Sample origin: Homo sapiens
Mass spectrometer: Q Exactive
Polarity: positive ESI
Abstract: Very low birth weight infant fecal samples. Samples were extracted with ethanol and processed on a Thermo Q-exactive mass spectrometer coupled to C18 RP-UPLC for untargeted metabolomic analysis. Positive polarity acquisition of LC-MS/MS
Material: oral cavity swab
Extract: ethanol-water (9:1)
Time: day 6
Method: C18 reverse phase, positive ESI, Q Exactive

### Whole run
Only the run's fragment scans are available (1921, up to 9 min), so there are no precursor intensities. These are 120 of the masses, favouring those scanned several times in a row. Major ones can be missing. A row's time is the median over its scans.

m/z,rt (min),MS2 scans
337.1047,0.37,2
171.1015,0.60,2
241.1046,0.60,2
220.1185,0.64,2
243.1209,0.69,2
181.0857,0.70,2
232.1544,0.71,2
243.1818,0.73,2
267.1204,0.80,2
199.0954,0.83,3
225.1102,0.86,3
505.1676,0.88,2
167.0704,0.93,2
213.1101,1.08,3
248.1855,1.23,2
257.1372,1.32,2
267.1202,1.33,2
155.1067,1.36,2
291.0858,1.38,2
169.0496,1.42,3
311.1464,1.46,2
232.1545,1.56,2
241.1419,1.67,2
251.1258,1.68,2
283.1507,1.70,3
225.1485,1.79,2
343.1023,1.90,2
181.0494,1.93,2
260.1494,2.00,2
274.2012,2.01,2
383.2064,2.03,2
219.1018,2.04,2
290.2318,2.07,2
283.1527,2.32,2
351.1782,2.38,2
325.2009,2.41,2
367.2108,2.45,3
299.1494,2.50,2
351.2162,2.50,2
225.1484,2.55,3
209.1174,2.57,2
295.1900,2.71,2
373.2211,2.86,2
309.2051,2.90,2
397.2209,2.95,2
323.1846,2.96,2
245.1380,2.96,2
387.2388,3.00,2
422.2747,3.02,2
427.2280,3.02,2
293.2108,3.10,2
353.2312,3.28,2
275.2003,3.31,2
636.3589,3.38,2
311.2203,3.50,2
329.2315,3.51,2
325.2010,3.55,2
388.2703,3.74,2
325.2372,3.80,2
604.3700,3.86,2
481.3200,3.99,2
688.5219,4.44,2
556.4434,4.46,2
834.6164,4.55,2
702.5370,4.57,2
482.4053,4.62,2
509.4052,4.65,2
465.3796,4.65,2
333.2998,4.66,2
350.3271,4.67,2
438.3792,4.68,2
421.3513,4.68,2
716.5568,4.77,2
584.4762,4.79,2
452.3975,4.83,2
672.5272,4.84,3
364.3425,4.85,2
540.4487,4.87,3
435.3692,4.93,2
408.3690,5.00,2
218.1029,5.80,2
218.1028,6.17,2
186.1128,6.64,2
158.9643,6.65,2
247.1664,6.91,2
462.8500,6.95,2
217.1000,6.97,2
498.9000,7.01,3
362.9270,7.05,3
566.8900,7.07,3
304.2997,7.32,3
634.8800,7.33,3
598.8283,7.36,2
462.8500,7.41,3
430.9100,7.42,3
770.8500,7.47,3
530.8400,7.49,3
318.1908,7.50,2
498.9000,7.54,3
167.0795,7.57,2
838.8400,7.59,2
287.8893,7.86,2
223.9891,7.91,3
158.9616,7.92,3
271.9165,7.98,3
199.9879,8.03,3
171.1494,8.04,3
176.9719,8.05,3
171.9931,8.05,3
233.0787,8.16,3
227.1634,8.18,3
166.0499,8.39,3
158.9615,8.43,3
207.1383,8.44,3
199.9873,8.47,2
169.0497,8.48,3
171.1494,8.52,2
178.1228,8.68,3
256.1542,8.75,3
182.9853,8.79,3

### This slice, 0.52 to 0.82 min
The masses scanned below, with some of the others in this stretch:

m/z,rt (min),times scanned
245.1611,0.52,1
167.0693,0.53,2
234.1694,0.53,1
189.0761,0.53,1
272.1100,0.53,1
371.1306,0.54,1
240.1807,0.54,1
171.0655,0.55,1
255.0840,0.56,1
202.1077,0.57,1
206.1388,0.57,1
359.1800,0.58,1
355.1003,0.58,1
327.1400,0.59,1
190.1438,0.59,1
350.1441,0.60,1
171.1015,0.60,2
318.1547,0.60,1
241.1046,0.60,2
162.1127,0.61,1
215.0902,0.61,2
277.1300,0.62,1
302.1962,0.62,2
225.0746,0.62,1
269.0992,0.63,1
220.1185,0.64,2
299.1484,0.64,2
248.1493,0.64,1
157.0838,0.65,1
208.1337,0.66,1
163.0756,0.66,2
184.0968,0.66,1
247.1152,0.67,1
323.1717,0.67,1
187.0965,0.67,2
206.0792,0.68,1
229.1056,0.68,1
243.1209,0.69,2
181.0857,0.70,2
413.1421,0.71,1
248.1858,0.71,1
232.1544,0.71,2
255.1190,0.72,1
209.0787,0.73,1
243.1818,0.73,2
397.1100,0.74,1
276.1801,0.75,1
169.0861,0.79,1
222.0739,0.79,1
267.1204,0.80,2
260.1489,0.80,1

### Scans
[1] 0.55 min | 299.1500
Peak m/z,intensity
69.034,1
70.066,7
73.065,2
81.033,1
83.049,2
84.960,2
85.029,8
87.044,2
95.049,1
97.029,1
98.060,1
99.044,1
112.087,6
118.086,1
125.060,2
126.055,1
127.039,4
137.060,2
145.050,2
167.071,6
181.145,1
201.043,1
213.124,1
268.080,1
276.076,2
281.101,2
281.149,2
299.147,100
By mass alone: 137.060 C8H9O2+, 127.039 C6H7O3+, 126.055 C6H8NO2+, 125.060 C7H9O2+, 118.086 C5H12NO2+, 112.087 C5H10N3+, 99.044 C5H7O2+, 98.060 C5H8NO+, 97.029 C5H5O2+, 87.044 C4H7O2+, 85.029 C4H5O2+, 83.049 C5H7O+, 81.033 C5H5O+, 73.065 C4H9O+, 70.066 C4H8N+, 69.034 C4H5O+. Often a marker: 70.066 (proline immonium); isomers are possible.

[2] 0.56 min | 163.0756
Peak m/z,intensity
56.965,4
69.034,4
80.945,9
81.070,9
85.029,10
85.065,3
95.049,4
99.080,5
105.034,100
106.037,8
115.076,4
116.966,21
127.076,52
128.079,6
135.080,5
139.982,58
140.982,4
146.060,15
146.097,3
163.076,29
Likely formula C10H10O2 ([M+H]+, ion C10H11O2+).

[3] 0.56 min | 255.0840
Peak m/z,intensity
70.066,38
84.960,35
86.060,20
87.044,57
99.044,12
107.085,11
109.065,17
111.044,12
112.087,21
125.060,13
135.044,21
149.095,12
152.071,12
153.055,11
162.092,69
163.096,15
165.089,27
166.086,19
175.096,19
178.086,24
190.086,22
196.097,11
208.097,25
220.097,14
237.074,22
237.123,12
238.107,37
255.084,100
Mass differences fit H2O to 237.074. By mass alone: 152.071 C8H10NO2+, 125.060 C7H9O2+, 112.087 C5H10N3+, 109.065 C7H9O+, 99.044 C5H7O2+, 87.044 C4H7O2+, 86.060 C4H8NO+, 70.066 C4H8N+. Often a marker: 70.066 (proline immonium); isomers are possible.

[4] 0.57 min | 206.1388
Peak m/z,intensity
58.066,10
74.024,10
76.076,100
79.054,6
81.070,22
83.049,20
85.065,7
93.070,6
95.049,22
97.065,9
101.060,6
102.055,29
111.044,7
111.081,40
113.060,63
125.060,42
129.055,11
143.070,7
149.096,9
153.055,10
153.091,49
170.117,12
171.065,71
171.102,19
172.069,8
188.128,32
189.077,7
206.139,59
[M+H]+ of C9H19NO4; probably Dexpanthenol, CC(C)(CO)C(O)C(=O)NCCCO or a near isomer. Confidence 0.76.
Ranked candidates for C9H19NO4 [M+H]+:
- Dexpanthenol, CC(C)(CO)C(O)C(=O)NCCCO, p=0.49
- 2,4-dihydroxy-N-(3-hydroxypropyl)-2,3-dimethylbutanamide, CC(CO)C(C)(O)C(=O)NCCCO, p=0.04
- CC(C)(CO)C(O)C(=O)OCCCN (in silico), p=0.03
- other, p=0.44
Assigned peaks:
- 58.066 = C3H8N+
- 74.024 = C2H4NO2+
- 76.076 = C3H10NO+
- 79.054 = C6H7+
- 81.070 = C6H9+
- 83.049 = C5H7O+
- 85.065 = C5H9O+
- 93.070 = C7H9+
- 95.049 = C6H7O+
- 97.065 = C6H9O+
- 101.060 = C5H9O2+
- 102.055 = C4H8NO2+
- 111.044 = C6H7O2+
- 111.081 = C7H11O+
- 113.060 = C6H9O2+
- 125.060 = C7H9O2+
- 129.055 = C6H9O3+
- 143.070 = C7H11O3+
- 153.091 = C9H13O2+
- 170.117 = C9H16NO2+
- 171.102 = C9H15O3+
- 188.128 = C9H18NO3+
- 206.139 = C9H20NO4+ (precursor)

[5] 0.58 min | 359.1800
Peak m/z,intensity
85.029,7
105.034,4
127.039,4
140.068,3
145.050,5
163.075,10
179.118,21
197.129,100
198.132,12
Formula candidates: C16H27N2O7+ 0.15. By mass alone: 85.029 C4H5O2+.

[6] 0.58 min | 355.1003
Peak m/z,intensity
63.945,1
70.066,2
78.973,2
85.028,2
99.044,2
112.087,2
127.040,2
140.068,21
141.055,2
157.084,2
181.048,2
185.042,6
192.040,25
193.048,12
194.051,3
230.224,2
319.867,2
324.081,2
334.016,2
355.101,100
Likely formula C14H20O9 ([M+Na]+, ion C14H20NaO9+). Confidence 0.83.
Ranked candidates for C14H20O9 [M+Na]+:
- Leonuriside A, COc1cc(O)cc(OC)c1OC1OC(CO)C(O)C(O)C1O, p=0.08
- Koaburaside, COc1cc(OC2OC(CO)C(O)C(O)C2O)cc(OC)c1O, p=0.05
- other, p=0.87
Assigned peaks:
- 85.028 = C4H5O2+
- 99.044 = C5H7O2+
- 127.040 = C6H7O3+
- 141.055 = C7H9O3+
- 157.084 = C6H14NaO3+
- 181.048 = C7H10NaO4+
- 185.042 = C6H10NaO5+
- 192.040 = C8H9NaO4+•
- 193.048 = C8H10NaO4+
- 355.101 = C14H20NaO9+ (precursor)

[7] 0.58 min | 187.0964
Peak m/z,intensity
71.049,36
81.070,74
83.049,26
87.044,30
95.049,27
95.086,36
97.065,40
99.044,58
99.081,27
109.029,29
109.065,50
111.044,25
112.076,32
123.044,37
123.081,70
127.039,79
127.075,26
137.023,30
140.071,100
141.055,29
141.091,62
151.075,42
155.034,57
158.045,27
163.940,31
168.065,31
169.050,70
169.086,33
Likely formula C9H14O4 ([M+H]+, ion C9H15O4+). Confidence 0.96.
Assigned peaks:
- 71.049 = C4H7O+
- 81.070 = C6H9+
- 83.049 = C5H7O+
- 87.044 = C4H7O2+
- 95.049 = C6H7O+
- 95.086 = C7H11+
- 97.065 = C6H9O+
- 99.044 = C5H7O2+
- 99.081 = C6H11O+
- 109.029 = C6H5O2+
- 109.065 = C7H9O+
- 111.044 = C6H7O2+
- 123.044 = C7H7O2+
- 127.039 = C6H7O3+
- 127.075 = C7H11O2+
- 141.055 = C7H9O3+
- 141.091 = C8H13O2+
- 151.075 = C9H11O2+
- 169.086 = C9H13O3+

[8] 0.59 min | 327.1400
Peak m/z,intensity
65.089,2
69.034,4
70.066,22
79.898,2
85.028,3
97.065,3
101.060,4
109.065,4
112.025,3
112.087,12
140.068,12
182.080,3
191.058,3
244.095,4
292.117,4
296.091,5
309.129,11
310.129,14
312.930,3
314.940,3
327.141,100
Mass differences fit H2O to 309.129. By mass alone: 112.087 C5H10N3+, 109.065 C7H9O+, 101.060 C5H9O2+, 97.065 C6H9O+, 85.028 C4H5O2+, 70.066 C4H8N+, 69.034 C4H5O+. Often a marker: 70.066 (proline immonium); isomers are possible.

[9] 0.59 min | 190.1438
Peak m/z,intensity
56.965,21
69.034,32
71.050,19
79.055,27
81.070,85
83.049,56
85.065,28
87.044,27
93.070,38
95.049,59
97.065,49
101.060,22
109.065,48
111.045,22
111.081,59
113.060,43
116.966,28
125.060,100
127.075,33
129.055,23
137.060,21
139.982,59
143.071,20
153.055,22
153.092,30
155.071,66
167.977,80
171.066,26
Likely formula C9H16O3 ([M+NH4]+, ion C9H20NO3+). Confidence 0.90.
Assigned peaks:
- 69.034 = C4H5O+
- 71.050 = C4H7O+
- 79.055 = C6H7+
- 81.070 = C6H9+
- 83.049 = C5H7O+
- 85.065 = C5H9O+
- 87.044 = C4H7O2+
- 93.070 = C7H9+
- 95.049 = C6H7O+
- 97.065 = C6H9O+
- 101.060 = C5H9O2+
- 109.065 = C7H9O+
- 111.081 = C7H11O+
- 113.060 = C6H9O2+
- 127.075 = C7H11O2+

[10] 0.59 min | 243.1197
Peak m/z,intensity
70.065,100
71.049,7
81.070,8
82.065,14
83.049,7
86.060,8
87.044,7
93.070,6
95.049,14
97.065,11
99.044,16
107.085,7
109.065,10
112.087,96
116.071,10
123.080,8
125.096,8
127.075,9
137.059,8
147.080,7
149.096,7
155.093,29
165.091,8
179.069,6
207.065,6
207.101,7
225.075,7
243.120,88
Formula candidates: C8H15N6O3+ 0.70. If right, neutral C8H14N6O3, [M+H]+. If C8H15N6O3+: fragment formulas: 155.093 C6H11N4O+, 116.071 C5H10NO2+, 112.087 C5H10N3+, 87.044 C4H7O2+, 86.060 C4H8NO+, 82.065 C5H8N+, 71.049 C4H7O+, 70.065 C4H8N+.

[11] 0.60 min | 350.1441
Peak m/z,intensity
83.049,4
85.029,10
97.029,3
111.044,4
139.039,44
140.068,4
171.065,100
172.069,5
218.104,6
Comes out with scan 6, and the two masses fit one molecule, C14H20O9, as [M+Na]+ there and [M+NH4]+ here. So this ion is probably C14H24NO9+.
Ranked candidates for C14H20O9 [M+NH4]+:
- Koaburaside, COc1cc(OC2OC(CO)C(O)C(O)C2O)cc(OC)c1O, p=0.23
- Leonuriside A, COc1cc(O)cc(OC)c1OC1OC(CO)C(O)C(O)C1O, p=0.10
- COc1ccc(O)c(OC2OC(CO)C(O)C(O)C2O)c1OC, p=0.05
- other, p=0.62
Assigned peaks:
- 83.049 = C5H7O+
- 85.029 = C4H5O2+
- 139.039 = C7H7O3+
- 171.065 = C8H11O4+

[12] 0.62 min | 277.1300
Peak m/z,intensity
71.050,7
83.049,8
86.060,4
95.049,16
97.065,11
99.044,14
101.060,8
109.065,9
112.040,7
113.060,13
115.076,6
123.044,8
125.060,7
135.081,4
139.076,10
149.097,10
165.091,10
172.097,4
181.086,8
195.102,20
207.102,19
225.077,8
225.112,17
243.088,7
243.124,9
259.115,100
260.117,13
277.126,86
By mass alone: 149.097 C10H13O+, 125.060 C7H9O2+, 115.076 C6H11O2+, 112.040 C5H6NO2+, 109.065 C7H9O+, 101.060 C5H9O2+, 99.044 C5H7O2+, 97.065 C6H9O+, 95.049 C6H7O+, 83.049 C5H7O+, 71.050 C4H7O+.

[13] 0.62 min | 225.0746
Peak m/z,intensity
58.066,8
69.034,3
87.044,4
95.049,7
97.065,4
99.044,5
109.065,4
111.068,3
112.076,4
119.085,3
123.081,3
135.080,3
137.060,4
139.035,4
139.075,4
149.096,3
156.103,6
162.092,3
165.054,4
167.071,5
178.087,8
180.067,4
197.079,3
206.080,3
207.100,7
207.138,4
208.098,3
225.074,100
Mass differences fit CO to 197.079, C2H4O2 to 165.054, C3H2O3 to 139.075. By mass alone: 167.071 C9H11O3+, 149.096 C10H13O+, 135.080 C9H11O+, 119.085 C9H11+, 109.065 C7H9O+, 99.044 C5H7O2+, 97.065 C6H9O+, 95.049 C6H7O+, 87.044 C4H7O2+, 69.034 C4H5O+, 58.066 C3H8N+.

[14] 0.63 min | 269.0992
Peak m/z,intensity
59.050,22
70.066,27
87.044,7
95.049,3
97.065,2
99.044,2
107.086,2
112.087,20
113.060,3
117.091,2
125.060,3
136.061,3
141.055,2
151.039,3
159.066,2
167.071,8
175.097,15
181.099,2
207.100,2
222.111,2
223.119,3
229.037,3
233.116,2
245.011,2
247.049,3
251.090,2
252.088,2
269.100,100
Formula candidates: C9H13N6O4+ 0.85. If right, neutral C9H12N6O4, [M+H]+. If C9H13N6O4+: fragment formulas: 251.090 C9H11N6O3+, 112.087 C5H10N3+, 99.044 C5H7O2+, 87.044 C4H7O2+, 70.066 C4H8N+, 59.050 C3H7O+.

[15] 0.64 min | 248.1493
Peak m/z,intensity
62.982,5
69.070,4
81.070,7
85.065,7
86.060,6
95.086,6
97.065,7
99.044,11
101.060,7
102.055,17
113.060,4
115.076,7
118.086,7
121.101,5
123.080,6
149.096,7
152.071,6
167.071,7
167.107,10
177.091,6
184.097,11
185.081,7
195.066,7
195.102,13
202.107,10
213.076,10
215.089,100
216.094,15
Likely formula C11H18O5 ([M+NH4]+, ion C11H22NO5+). Some main peaks are unassigned, so the spectrum may be mixed.

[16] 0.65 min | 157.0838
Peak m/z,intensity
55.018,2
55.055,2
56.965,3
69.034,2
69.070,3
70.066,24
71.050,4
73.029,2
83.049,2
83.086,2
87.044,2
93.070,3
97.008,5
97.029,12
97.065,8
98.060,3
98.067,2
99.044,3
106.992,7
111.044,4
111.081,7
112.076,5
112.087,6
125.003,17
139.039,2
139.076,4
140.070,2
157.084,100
By mass alone: 112.087 C5H10N3+, 112.076 C6H10NO+, 111.044 C6H7O2+, 99.044 C5H7O2+, 98.060 C5H8NO+, 97.029 C5H5O2+, 87.044 C4H7O2+, 83.049 C5H7O+.

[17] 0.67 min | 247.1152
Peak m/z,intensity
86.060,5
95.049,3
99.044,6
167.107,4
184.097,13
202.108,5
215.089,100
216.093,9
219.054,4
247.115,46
Tentative composition C9H20NaO6+. A better scan would help confirm this. Confidence 0.77.
Assigned peaks:
- 99.044 = C5H7O2+
- 215.089 = C8H16NaO5+
- 247.115 = C9H20NaO6+ (precursor)

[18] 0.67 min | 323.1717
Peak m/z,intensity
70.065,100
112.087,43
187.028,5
Tentative composition C15H23N4O4+. Confidence 0.57.
Assigned peaks:
- 70.065 = C4H8N+
- 112.087 = C5H10N3+

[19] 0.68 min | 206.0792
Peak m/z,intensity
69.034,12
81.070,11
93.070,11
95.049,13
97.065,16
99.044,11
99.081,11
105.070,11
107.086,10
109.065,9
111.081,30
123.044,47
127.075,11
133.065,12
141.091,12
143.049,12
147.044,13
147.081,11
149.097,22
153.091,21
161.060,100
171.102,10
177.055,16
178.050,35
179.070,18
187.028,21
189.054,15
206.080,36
Ion formula C9H13NNaO3+; adduct and structure open. This ion alone may not settle the call.

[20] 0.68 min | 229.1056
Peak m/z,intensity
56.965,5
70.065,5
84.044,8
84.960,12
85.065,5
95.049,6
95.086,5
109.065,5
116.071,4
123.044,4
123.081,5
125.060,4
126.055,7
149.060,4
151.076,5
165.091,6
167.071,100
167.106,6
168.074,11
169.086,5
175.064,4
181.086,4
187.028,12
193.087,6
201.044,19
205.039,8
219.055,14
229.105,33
Tentative composition C9H18NaO5+. A better scan would help confirm this.

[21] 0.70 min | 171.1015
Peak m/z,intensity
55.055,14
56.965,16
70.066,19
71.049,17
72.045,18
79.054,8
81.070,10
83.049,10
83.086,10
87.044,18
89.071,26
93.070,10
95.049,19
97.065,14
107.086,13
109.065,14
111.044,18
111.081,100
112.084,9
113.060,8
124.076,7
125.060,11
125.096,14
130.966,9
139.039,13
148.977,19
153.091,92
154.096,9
Mass differences fit H2O to 153.091, CH2O2 to 125.096, C2H4O2 to 111.081, CH2O2 + H2O to 107.086. By mass alone: 125.096 C8H13O+, 125.060 C7H9O2+, 113.060 C6H9O2+, 111.081 C7H11O+, 111.044 C6H7O2+, 109.065 C7H9O+, 107.086 C8H11+, 97.065 C6H9O+, 95.049 C6H7O+, 93.070 C7H9+, 87.044 C4H7O2+, 83.086 C6H11+, 83.049 C5H7O+, 81.070 C6H9+, 79.054 C6H7+, 71.049 C4H7O+, 55.055 C4H7+.

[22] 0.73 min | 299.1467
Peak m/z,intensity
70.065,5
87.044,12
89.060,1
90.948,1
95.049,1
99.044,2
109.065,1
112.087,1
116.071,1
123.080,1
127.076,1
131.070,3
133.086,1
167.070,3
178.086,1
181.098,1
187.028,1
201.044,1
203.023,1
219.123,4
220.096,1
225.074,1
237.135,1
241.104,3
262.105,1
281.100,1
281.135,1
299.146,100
By mass alone: 131.070 C6H11O3+, 127.076 C7H11O2+, 116.071 C5H10NO2+, 112.087 C5H10N3+, 109.065 C7H9O+, 99.044 C5H7O2+, 95.049 C6H7O+, 89.060 C4H9O2+, 87.044 C4H7O2+, 70.065 C4H8N+. Often a marker: 70.065 (proline immonium); isomers are possible.

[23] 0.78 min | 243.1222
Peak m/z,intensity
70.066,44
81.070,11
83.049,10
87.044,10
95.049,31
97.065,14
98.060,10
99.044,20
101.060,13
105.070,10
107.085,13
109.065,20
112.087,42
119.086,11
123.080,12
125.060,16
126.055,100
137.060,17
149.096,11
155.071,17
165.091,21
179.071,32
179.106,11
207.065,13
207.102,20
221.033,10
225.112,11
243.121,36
Mass differences fit H2O to 225.112, 2 H2O to 207.102, CH2O2 + H2O to 179.106, C6H10O4 to 97.065. By mass alone: 155.071 C8H11O3+, 149.096 C10H13O+, 125.060 C7H9O2+, 119.086 C9H11+, 109.065 C7H9O+, 107.085 C8H11+, 105.070 C8H9+, 101.060 C5H9O2+, 99.044 C5H7O2+, 98.060 C5H8NO+, 97.065 C6H9O+, 95.049 C6H7O+, 87.044 C4H7O2+, 83.049 C5H7O+, 81.070 C6H9+, 70.066 C4H8N+. Often a marker: 70.066 (proline immonium); isomers are possible.

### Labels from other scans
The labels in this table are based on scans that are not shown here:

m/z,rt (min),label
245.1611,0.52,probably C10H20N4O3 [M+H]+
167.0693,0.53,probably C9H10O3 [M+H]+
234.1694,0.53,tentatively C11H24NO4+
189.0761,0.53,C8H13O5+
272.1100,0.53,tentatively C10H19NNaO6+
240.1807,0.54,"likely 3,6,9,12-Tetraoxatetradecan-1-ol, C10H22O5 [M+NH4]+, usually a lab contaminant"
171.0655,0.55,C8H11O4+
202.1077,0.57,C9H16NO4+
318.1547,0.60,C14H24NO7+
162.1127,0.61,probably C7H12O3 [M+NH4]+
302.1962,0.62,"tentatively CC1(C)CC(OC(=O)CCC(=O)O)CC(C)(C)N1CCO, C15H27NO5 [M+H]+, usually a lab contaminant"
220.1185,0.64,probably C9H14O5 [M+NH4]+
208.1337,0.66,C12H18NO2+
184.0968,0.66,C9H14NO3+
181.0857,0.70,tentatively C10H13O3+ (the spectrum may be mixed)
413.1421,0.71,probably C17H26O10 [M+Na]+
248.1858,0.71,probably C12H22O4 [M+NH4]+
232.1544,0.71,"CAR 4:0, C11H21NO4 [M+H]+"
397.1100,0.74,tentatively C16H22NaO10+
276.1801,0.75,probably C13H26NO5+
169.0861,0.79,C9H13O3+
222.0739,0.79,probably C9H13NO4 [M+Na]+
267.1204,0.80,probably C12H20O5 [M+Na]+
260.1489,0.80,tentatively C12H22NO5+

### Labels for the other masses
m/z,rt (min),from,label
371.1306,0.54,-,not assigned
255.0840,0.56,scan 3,not assigned
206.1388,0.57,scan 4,"likely Dexpanthenol or an isomer, C9H19NO4 [M+H]+"
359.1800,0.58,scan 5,not assigned
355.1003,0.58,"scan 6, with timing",probably [M+Na]+ of the molecule that gives 350.1441 (C14H20O9)
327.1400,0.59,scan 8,not assigned
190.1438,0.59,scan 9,probably C9H16O3 [M+NH4]+
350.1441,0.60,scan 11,probably C14H20O9 [M+NH4]+
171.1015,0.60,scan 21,not assigned
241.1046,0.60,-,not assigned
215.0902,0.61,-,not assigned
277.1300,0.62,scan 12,not assigned
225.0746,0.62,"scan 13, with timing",probably [M+Na]+ of the molecule that gives 220.1185 (C9H14O5)
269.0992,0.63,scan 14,not assigned
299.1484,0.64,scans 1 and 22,not assigned
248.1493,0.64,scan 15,probably C11H18O5 [M+NH4]+ (the spectrum may be mixed)
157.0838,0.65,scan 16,not assigned
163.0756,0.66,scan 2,probably C10H10O2 [M+H]+
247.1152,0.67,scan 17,tentatively C9H20NaO6+
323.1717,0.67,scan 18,tentatively C15H23N4O4+
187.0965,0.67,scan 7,probably C9H14O4 [M+H]+
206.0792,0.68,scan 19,probably C9H13NNaO3+
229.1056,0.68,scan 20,tentatively C9H18NaO5+
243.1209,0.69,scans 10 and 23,not assigned
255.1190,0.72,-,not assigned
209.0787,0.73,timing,probably [M+Na]+ of the molecule that gives 187.0965 (C9H14O4)
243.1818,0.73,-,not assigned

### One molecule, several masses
- At 0.60 min, 2 masses probably come from one molecule, C14H20O9: 350.1441 [M+NH4]+ and 355.1003 [M+Na]+.
- At 0.64 min, 2 masses probably come from one molecule, C9H14O5: 220.1185 [M+NH4]+ and 225.0746 [M+Na]+.
- At 0.67 min, 2 masses probably come from one molecule, C9H14O4: 187.0965 [M+H]+ and 209.0787 [M+Na]+.